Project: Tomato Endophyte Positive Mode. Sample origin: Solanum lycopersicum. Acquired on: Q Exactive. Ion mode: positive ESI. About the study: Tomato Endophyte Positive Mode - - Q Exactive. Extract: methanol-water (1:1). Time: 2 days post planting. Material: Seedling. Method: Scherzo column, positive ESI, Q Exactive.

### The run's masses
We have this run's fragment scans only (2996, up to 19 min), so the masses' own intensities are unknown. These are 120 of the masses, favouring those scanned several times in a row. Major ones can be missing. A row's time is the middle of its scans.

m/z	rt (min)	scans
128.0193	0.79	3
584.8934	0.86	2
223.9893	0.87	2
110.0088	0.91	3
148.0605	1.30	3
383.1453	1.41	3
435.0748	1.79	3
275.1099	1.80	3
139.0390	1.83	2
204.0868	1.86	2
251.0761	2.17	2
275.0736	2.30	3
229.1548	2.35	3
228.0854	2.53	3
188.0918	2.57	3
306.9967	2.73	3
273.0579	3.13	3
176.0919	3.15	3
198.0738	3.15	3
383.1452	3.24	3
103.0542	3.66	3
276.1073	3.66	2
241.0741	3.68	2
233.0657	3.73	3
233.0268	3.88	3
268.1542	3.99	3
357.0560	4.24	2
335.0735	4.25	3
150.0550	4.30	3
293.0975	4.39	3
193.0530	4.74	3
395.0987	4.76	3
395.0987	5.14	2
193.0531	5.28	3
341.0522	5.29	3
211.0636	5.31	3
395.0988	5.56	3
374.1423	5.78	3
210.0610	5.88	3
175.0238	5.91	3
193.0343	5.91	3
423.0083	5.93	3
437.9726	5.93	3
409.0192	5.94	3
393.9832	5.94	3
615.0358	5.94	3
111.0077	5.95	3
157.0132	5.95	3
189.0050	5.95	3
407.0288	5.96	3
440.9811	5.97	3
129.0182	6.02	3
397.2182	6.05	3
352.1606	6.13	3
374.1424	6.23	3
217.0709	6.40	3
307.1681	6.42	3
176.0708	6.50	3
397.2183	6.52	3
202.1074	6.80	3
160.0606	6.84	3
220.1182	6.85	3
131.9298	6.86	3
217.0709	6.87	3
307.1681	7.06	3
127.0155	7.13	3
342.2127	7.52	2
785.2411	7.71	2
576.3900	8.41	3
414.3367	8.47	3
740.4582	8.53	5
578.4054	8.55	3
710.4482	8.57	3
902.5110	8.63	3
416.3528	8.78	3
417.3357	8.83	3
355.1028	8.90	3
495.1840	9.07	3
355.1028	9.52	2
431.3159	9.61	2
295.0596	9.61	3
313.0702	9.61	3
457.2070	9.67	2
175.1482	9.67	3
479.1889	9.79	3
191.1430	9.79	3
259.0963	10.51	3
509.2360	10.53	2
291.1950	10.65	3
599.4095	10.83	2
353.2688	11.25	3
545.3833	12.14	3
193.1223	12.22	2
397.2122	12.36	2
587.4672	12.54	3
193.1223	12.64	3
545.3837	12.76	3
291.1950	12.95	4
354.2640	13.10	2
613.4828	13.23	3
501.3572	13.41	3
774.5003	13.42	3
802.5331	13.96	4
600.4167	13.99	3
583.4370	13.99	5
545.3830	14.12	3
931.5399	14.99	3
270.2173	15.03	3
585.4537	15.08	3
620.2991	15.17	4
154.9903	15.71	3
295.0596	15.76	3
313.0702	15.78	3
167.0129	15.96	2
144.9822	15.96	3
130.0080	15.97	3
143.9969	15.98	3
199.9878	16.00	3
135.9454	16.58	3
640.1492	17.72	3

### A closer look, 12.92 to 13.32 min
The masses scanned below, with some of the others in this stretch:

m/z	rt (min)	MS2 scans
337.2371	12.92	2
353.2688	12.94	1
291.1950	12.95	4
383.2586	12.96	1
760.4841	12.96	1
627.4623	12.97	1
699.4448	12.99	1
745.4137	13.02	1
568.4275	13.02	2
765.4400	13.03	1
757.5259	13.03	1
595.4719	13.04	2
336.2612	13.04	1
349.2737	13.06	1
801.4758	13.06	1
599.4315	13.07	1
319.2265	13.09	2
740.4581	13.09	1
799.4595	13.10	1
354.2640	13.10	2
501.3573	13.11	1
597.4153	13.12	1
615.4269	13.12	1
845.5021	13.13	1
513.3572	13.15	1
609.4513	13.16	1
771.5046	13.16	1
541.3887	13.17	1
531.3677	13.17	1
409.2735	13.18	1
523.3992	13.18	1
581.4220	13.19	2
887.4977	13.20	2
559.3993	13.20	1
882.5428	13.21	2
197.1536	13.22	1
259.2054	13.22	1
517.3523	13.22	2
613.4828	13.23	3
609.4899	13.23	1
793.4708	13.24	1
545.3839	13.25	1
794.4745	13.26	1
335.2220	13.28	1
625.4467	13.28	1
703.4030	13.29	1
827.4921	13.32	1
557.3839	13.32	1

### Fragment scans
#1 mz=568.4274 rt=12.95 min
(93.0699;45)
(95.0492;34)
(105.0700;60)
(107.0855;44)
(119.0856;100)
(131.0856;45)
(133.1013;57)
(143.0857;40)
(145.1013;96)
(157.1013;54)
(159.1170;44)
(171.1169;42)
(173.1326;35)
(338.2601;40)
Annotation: Low-mass fragments fit 173.1326 C13H17+, 171.1169 C13H15+, 159.1170 C12H15+, 157.1013 C12H13+, 145.1013 C11H13+, 143.0857 C11H11+, 133.1013 C10H13+, 131.0856 C10H11+, 119.0856 C9H11+, 107.0855 C8H11+, 105.0700 C8H9+, 95.0492 C6H7O+, 93.0699 C7H9+. Candidate ion formulas, none certain: C36H59NO2P+, score 0.13.

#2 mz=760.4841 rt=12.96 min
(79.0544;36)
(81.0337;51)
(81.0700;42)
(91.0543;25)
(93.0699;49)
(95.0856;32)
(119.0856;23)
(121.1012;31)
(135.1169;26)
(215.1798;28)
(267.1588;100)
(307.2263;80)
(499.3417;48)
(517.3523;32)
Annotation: Best ion formula, uncertain: C39H70NO13+.
Fragment ions:
79.0544 C6H7+
81.0337 C5H5O+
81.0700 C6H9+
91.0543 C7H7+
93.0699 C7H9+
95.0856 C7H11+
119.0856 C9H11+
121.1012 C9H13+
135.1169 C10H15+
215.1798 C16H23+
267.1588 C15H23O4+
307.2263 C19H31O3+

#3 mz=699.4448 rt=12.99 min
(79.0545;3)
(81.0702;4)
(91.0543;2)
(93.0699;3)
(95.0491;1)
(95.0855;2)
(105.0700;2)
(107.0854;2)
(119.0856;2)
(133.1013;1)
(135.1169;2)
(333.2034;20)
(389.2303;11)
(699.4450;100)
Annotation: Best ion formula, uncertain: C39H64NaO9+.
Fragment ions:
79.0545 C6H7+
81.0702 C6H9+
91.0543 C7H7+
93.0699 C7H9+
95.0491 C6H7O+
95.0855 C7H11+
105.0700 C8H9+
107.0854 C8H11+
119.0856 C9H11+
133.1013 C10H13+
135.1169 C10H15+
333.2034 C18H30NaO4+
389.2303 C21H34NaO5+
699.4450 C39H64NaO9+ (precursor)

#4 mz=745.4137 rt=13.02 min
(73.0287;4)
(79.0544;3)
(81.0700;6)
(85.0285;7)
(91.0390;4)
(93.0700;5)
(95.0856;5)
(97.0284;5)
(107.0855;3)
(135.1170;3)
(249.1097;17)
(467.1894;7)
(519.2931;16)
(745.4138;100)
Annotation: Ion C39H62NaO12+, likely [M+Na]+ of C39H62O12; structure open.
Fragment ions:
73.0287 C3H5O2+
79.0544 C6H7+
81.0700 C6H9+
85.0285 C4H5O2+
91.0390 C3H7O3+
93.0700 C7H9+
95.0856 C7H11+
97.0284 C5H5O2+
107.0855 C8H11+
135.1170 C10H15+
249.1097 C12H18NaO4+
467.1894 C21H32NaO10+
519.2931 C27H44NaO8+
745.4138 C39H62NaO12+ (precursor)

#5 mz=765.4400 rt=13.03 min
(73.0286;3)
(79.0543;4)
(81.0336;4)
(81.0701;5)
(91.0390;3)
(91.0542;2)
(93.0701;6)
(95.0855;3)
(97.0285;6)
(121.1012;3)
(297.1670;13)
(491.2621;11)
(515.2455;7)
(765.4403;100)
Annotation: Low-mass fragments fit 121.1012 C9H13+, 97.0285 C5H5O2+, 95.0855 C7H11+, 93.0701 C7H9+, 91.0542 C7H7+, 91.0390 C3H7O3+, 81.0701 C6H9+, 81.0336 C5H5O+, 79.0543 C6H7+, 73.0286 C3H5O2+. Often a marker: 91.0542 (benzyl or tropylium); isomers are possible.

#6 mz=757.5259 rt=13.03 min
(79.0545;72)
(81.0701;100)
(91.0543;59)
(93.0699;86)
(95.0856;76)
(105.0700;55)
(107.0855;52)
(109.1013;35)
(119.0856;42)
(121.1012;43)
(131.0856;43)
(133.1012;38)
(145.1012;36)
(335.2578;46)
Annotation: Candidate ion formulas, none certain: C45H73O9+, score 0.70. If right, neutral C45H72O9, [M+H]+. Assuming C45H73O9+: assigned product ions: 335.2578 C21H35O3+, 145.1012 C11H13+, 133.1012 C10H13+, 131.0856 C10H11+, 121.1012 C9H13+, 119.0856 C9H11+, 109.1013 C8H13+, 107.0855 C8H11+, 105.0700 C8H9+, 95.0856 C7H11+, 93.0699 C7H9+, 91.0543 C7H7+, 81.0701 C6H9+, 79.0545 C6H7+.

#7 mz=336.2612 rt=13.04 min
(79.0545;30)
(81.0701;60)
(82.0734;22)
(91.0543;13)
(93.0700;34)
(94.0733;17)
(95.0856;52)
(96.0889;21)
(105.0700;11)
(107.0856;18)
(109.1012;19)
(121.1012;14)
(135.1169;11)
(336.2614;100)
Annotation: Composition C21H35O3+; not identified further. What was isolated is the M+1 isotope of that ion.

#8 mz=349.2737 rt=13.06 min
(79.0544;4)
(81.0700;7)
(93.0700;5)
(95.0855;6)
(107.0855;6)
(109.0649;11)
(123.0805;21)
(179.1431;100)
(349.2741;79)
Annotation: [M+H]+ of C22H36O3; a weak lead is 12,15-Epoxy-13,14-dimethyleicosa-10,12,14-trienoic acid, CCCCCc1oc(C=CCCCCCCCCC(=O)O)c(C)c1C or something close to it.
Fragment ions:
79.0544 C6H7+
81.0700 C6H9+
93.0700 C7H9+
95.0855 C7H11+
107.0855 C8H11+
109.0649 C7H9O+
123.0805 C8H11O+
179.1431 C12H19O+
349.2741 C22H37O3+ (precursor)
Ranked candidates for C22H36O3 [M+H]+:
12,15-Epoxy-13,14-dimethyleicosa-10,12,14-trienoic acid, CCCCCc1oc(C=CCCCCCCCCC(=O)O)c(C)c1C, p=0.33
something else, p=0.67

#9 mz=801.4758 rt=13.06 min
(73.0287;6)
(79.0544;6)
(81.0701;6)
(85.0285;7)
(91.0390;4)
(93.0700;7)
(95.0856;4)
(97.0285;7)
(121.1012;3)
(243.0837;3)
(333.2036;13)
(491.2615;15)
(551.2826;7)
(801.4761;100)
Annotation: Ion C43H70NaO12+, likely [M+Na]+ of C43H70O12; structure open.
Fragment ions:
73.0287 C3H5O2+
79.0544 C6H7+
81.0701 C6H9+
85.0285 C4H5O2+
91.0390 C3H7O3+
93.0700 C7H9+
95.0856 C7H11+
97.0285 C5H5O2+
121.1012 C9H13+
243.0837 C9H16NaO6+
333.2036 C18H30NaO4+
491.2615 C25H40NaO8+
551.2826 C27H44NaO10+
801.4761 C43H70NaO12+ (precursor)

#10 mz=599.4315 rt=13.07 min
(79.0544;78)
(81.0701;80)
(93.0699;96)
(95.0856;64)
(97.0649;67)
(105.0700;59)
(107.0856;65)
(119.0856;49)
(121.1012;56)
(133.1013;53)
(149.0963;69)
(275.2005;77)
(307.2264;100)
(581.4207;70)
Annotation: The ion is best explained as C37H59O6+.
Fragment ions:
79.0544 C6H7+
81.0701 C6H9+
93.0699 C7H9+
95.0856 C7H11+
97.0649 C6H9O+
105.0700 C8H9+
107.0856 C8H11+
119.0856 C9H11+
121.1012 C9H13+
133.1013 C10H13+
149.0963 C10H13O+
275.2005 C18H27O2+
307.2264 C19H31O3+
581.4207 C37H57O5+

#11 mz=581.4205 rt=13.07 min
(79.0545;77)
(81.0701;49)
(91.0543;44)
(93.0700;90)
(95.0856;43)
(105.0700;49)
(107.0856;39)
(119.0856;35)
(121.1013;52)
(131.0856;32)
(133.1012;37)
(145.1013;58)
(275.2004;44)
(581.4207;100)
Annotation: Level 4: C37H57O5+.
Fragment ions:
79.0545 C6H7+
81.0701 C6H9+
91.0543 C7H7+
93.0700 C7H9+
95.0856 C7H11+
105.0700 C8H9+
107.0856 C8H11+
119.0856 C9H11+
121.1013 C9H13+
131.0856 C10H11+
133.1012 C10H13+
145.1013 C11H13+
275.2004 C18H27O2+
581.4207 C37H57O5+ (precursor)

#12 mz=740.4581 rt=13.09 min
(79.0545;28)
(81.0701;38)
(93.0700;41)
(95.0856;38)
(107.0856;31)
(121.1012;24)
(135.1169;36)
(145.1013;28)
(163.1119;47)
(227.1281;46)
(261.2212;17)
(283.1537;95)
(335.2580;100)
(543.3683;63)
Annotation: Comes out with scan 4, and together they fit one molecule, C39H62O12, as [M+Na]+ there and [M+NH4]+ here. The ion is then C39H66NO12+.
Fragment ions:
79.0545 C6H7+
81.0701 C6H9+
93.0700 C7H9+
95.0856 C7H11+
107.0856 C8H11+
121.1012 C9H13+
135.1169 C10H15+
145.1013 C11H13+
163.1119 C11H15O+
227.1281 C12H19O4+
261.2212 C18H29O+
283.1537 C15H23O5+
335.2580 C21H35O3+
543.3683 C33H51O6+

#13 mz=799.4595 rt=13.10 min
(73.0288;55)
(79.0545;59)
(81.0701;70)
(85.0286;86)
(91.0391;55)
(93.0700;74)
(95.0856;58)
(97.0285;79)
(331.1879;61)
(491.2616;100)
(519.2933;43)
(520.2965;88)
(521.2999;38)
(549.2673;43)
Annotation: Best ion formula, uncertain: C43H68NaO12+. Another ion of the same compound would help confirm this.
Fragment ions:
73.0288 C3H5O2+
79.0545 C6H7+
81.0701 C6H9+
85.0286 C4H5O2+
91.0391 C3H7O3+
93.0700 C7H9+
95.0856 C7H11+
97.0285 C5H5O2+
331.1879 C18H28NaO4+
491.2616 C25H40NaO8+
519.2933 C27H44NaO8+
549.2673 C27H42NaO10+

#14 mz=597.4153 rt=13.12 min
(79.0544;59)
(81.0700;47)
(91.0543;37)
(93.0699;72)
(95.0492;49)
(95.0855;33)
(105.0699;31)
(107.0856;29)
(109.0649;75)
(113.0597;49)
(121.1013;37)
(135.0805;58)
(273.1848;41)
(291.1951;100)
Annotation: Best ion formula, uncertain: C37H57O6+.
Fragment ions:
79.0544 C6H7+
81.0700 C6H9+
91.0543 C7H7+
93.0699 C7H9+
95.0492 C6H7O+
95.0855 C7H11+
105.0699 C8H9+
107.0856 C8H11+
109.0649 C7H9O+
113.0597 C6H9O2+
121.1013 C9H13+
135.0805 C9H11O+
273.1848 C18H25O2+
291.1951 C18H27O3+

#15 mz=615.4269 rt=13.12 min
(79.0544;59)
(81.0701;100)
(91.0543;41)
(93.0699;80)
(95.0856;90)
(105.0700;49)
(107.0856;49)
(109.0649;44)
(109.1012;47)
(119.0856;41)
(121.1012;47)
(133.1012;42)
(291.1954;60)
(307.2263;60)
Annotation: Ion C37H59O7+, likely [M+H]+ of C37H58O7; structure open.
Fragment ions:
79.0544 C6H7+
81.0701 C6H9+
91.0543 C7H7+
93.0699 C7H9+
95.0856 C7H11+
105.0700 C8H9+
107.0856 C8H11+
109.0649 C7H9O+
109.1012 C8H13+
119.0856 C9H11+
121.1012 C9H13+
133.1012 C10H13+
291.1954 C18H27O3+
307.2263 C19H31O3+

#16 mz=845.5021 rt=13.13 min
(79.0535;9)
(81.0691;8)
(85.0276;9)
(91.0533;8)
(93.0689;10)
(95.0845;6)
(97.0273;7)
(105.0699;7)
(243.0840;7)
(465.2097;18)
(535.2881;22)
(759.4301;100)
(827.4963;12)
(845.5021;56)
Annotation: Low-mass fragments fit 105.0699 C8H9+.

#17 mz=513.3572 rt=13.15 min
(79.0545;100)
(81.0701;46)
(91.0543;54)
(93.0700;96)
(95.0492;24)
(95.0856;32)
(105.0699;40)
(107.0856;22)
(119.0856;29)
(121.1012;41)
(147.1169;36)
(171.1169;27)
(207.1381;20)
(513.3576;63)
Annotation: Composition C32H49O5+; not identified further.
Fragment ions:
79.0545 C6H7+
81.0701 C6H9+
91.0543 C7H7+
93.0700 C7H9+
95.0492 C6H7O+
95.0856 C7H11+
105.0699 C8H9+
107.0856 C8H11+
119.0856 C9H11+
121.1012 C9H13+
147.1169 C11H15+
171.1169 C13H15+
207.1381 C13H19O2+
513.3576 C32H49O5+ (precursor)

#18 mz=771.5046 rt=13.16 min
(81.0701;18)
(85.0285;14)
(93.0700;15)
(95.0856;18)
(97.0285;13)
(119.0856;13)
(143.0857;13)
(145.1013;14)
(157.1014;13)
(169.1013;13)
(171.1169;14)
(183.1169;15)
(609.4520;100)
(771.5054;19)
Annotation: Precursor loses C6H10O5 to 609.4520. Low-mass fragments fit 171.1169 C13H15+, 169.1013 C13H13+, 157.1014 C12H13+, 145.1013 C11H13+, 143.0857 C11H11+, 119.0856 C9H11+, 97.0285 C5H5O2+, 95.0856 C7H11+, 93.0700 C7H9+, 85.0285 C4H5O2+, 81.0701 C6H9+.

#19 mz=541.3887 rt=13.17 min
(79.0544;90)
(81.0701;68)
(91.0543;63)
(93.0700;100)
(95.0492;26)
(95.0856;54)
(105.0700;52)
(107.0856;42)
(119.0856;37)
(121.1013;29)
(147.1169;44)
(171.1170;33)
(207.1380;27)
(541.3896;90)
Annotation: Composition C34H53O5+; not identified further.
Fragment ions:
79.0544 C6H7+
81.0701 C6H9+
91.0543 C7H7+
93.0700 C7H9+
95.0492 C6H7O+
95.0856 C7H11+
105.0700 C8H9+
107.0856 C8H11+
119.0856 C9H11+
121.1013 C9H13+
147.1169 C11H15+
171.1170 C13H15+
207.1380 C13H19O2+
541.3896 C34H53O5+ (precursor)

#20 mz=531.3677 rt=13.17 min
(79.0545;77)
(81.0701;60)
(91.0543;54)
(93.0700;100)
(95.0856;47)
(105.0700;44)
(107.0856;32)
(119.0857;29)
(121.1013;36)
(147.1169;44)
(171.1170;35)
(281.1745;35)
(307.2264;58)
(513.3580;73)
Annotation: Composition C32H51O6+; not identified further.
Fragment ions:
79.0545 C6H7+
81.0701 C6H9+
91.0543 C7H7+
93.0700 C7H9+
95.0856 C7H11+
105.0700 C8H9+
107.0856 C8H11+
119.0857 C9H11+
121.1013 C9H13+
147.1169 C11H15+
171.1170 C13H15+
281.1745 C16H25O4+
307.2264 C19H31O3+
513.3580 C32H49O5+

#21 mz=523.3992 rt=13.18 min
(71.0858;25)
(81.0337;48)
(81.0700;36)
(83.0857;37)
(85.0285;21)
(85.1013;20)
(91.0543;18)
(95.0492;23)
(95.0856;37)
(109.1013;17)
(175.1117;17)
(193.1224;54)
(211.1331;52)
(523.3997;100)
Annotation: Composition C31H55O6+; not identified further.
Fragment ions:
71.0858 C5H11+
81.0337 C5H5O+
81.0700 C6H9+
83.0857 C6H11+
85.0285 C4H5O2+
85.1013 C6H13+
91.0543 C7H7+
95.0492 C6H7O+
95.0856 C7H11+
109.1013 C8H13+
175.1117 C12H15O+
193.1224 C12H17O2+
211.1331 C12H19O3+
523.3997 C31H55O6+ (precursor)

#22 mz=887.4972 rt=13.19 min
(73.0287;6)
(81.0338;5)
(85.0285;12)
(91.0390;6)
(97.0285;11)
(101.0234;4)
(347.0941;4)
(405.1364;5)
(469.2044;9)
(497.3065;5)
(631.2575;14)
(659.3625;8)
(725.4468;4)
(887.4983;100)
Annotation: Ion C43H76NaO17+, likely [M+Na]+ of C43H76O17; structure open.
Fragment ions:
73.0287 C3H5O2+
81.0338 C5H5O+
85.0285 C4H5O2+
91.0390 C3H7O3+
97.0285 C5H5O2+
101.0234 C4H5O3+
347.0941 C12H20NaO10+
405.1364 C15H26NaO11+
469.2044 C21H34NaO10+
631.2575 C27H44NaO15+
887.4983 C43H76NaO17+ (precursor)

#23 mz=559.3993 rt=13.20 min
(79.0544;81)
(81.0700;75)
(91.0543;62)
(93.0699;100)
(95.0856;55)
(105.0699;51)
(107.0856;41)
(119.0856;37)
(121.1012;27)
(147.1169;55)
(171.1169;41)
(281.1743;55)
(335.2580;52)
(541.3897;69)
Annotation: Best ion formula, uncertain: C34H55O6+.
Fragment ions:
79.0544 C6H7+
81.0700 C6H9+
91.0543 C7H7+
93.0699 C7H9+
95.0856 C7H11+
105.0699 C8H9+
107.0856 C8H11+
119.0856 C9H11+
121.1012 C9H13+
147.1169 C11H15+
171.1169 C13H15+
281.1743 C16H25O4+
335.2580 C21H35O3+
541.3897 C34H53O5+

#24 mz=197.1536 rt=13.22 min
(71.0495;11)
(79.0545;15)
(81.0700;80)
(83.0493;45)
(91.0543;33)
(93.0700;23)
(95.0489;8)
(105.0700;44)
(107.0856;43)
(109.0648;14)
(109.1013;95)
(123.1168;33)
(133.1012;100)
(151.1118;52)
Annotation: Composition C12H21O2+; not identified further.
Fragment ions:
71.0495 C4H7O+
79.0545 C6H7+
81.0700 C6H9+
83.0493 C5H7O+
91.0543 C7H7+
93.0700 C7H9+
95.0489 C6H7O+
105.0700 C8H9+
107.0856 C8H11+
109.0648 C7H9O+
109.1013 C8H13+
123.1168 C9H15+
133.1012 C10H13+
151.1118 C10H15O+

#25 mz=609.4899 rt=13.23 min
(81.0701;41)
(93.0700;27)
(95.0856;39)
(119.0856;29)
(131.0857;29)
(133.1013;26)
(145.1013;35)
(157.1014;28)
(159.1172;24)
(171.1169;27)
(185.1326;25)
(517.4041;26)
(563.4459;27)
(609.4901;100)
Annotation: Low-mass fragments fit 171.1169 C13H15+, 159.1172 C12H15+, 157.1014 C12H13+, 145.1013 C11H13+, 133.1013 C10H13+, 131.0857 C10H11+, 119.0856 C9H11+, 95.0856 C7H11+, 93.0700 C7H9+, 81.0701 C6H9+. Candidate ion formulas, none certain: C40H65O4+, score 0.27. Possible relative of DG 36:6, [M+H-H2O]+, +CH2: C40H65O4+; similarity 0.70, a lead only.

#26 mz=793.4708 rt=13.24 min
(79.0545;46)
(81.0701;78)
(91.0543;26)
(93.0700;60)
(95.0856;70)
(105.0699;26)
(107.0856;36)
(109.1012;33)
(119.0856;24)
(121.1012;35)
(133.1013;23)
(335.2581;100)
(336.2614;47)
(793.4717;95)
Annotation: Low-mass fragments fit 133.1013 C10H13+, 121.1012 C9H13+, 119.0856 C9H11+, 109.1012 C8H13+, 107.0856 C8H11+, 105.0699 C8H9+, 95.0856 C7H11+, 93.0700 C7H9+, 91.0543 C7H7+, 81.0701 C6H9+, 79.0545 C6H7+. Often a marker: 91.0543 (benzyl or tropylium); isomers are possible.

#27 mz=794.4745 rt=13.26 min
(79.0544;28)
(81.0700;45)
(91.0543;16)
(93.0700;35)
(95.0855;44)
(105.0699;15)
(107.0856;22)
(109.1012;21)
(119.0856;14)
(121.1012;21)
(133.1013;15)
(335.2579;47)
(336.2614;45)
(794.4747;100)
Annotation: Low-mass fragments fit 133.1013 C10H13+, 121.1012 C9H13+, 119.0856 C9H11+, 109.1012 C8H13+, 107.0856 C8H11+, 105.0699 C8H9+, 95.0855 C7H11+, 93.0700 C7H9+, 91.0543 C7H7+, 81.0700 C6H9+, 79.0544 C6H7+. Often a marker: 91.0543 (benzyl or tropylium); isomers are possible.

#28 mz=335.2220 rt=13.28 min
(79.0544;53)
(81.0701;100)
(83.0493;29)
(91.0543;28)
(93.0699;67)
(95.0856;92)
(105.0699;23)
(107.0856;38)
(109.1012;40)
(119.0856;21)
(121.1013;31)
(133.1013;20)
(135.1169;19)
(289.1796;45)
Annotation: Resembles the [M+H-H2O]+ spectrum of FA 18:3;O (m/z 277.2162); the precursor differs by +C2H2O2. 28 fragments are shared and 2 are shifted. That gives C20H31O4+. Treat the relationship as a lead only.
Fragment ions:
79.0544 C6H7+
81.0701 C6H9+
83.0493 C5H7O+
91.0543 C7H7+
93.0699 C7H9+
95.0856 C7H11+
105.0699 C8H9+
107.0856 C8H11+
109.1012 C8H13+
119.0856 C9H11+
121.1013 C9H13+
133.1013 C10H13+
135.1169 C10H15+

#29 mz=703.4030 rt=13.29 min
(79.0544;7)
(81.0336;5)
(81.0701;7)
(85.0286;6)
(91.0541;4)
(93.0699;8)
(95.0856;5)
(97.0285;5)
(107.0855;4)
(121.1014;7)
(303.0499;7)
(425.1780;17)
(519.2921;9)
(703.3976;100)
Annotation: Low-mass fragments fit 121.1014 C9H13+, 107.0855 C8H11+, 97.0285 C5H5O2+, 95.0856 C7H11+, 93.0699 C7H9+, 91.0541 C7H7+, 85.0286 C4H5O2+, 81.0701 C6H9+, 81.0336 C5H5O+, 79.0544 C6H7+. Often a marker: 91.0541 (benzyl or tropylium); isomers are possible. Candidate ion formulas, none certain: C37H60NaO11+, score 0.29.

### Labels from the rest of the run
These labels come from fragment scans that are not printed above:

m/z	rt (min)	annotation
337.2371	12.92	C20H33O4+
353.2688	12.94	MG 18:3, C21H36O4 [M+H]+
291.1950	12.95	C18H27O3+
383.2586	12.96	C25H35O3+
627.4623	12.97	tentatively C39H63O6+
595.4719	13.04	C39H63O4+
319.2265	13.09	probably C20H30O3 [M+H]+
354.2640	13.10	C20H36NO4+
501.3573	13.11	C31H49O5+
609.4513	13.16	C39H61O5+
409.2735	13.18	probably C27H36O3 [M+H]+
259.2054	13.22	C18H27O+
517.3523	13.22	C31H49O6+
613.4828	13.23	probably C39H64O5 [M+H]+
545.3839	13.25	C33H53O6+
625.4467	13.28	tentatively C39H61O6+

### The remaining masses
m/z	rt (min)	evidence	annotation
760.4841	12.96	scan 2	tentatively C39H70NO13+
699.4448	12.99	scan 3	tentatively C39H64NaO9+
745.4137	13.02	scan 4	probably C39H62O12 [M+Na]+
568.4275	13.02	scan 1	unknown
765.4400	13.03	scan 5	unknown
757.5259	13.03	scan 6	unknown
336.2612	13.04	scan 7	perhaps an isotope peak of C21H35O3+
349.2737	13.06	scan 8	tentatively 12,15-Epoxy-13,14-dimethyleicosa-10,12,14-trienoic acid or an isomer, C22H36O3 [M+H]+
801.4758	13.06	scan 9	probably C43H70O12 [M+Na]+
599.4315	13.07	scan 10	C37H59O6+
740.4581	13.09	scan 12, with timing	probably [M+NH4]+ of the molecule that gives 745.4137 (C39H62O12)
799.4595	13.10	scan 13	tentatively C43H68NaO12+
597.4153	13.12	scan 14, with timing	probably [M+H-H2O]+ of the molecule that gives 615.4269 (C37H58O7)
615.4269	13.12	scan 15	probably C37H58O7 [M+H]+
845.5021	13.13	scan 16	unknown
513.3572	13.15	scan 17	C32H49O5+
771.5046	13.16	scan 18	unknown
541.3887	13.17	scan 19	C34H53O5+
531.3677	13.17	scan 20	C32H51O6+
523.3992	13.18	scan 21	C31H55O6+
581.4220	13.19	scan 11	C37H57O5+
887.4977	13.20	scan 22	probably C43H76O17 [M+Na]+
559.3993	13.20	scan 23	tentatively C34H55O6+
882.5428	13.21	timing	probably [M+NH4]+ of the molecule that gives 887.4977 (C43H76O17)
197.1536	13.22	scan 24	C12H21O2+
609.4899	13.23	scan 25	unknown
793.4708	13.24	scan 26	unknown
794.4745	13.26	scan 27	unknown
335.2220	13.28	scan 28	C20H31O4+
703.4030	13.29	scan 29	unknown
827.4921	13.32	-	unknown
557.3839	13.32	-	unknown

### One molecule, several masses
- At 13.02 min, 2 masses probably come from one molecule, C39H62O12: 745.4137 [M+Na]+ and 740.4581 [M+NH4]+.
- At 13.12 min, 2 masses probably come from one molecule, C37H58O7: 615.4269 [M+H]+ and 597.4153 [M+H-H2O]+.
- At 13.20 min, 2 masses probably come from one molecule, C43H76O17: 887.4977 [M+Na]+ and 882.5428 [M+NH4]+.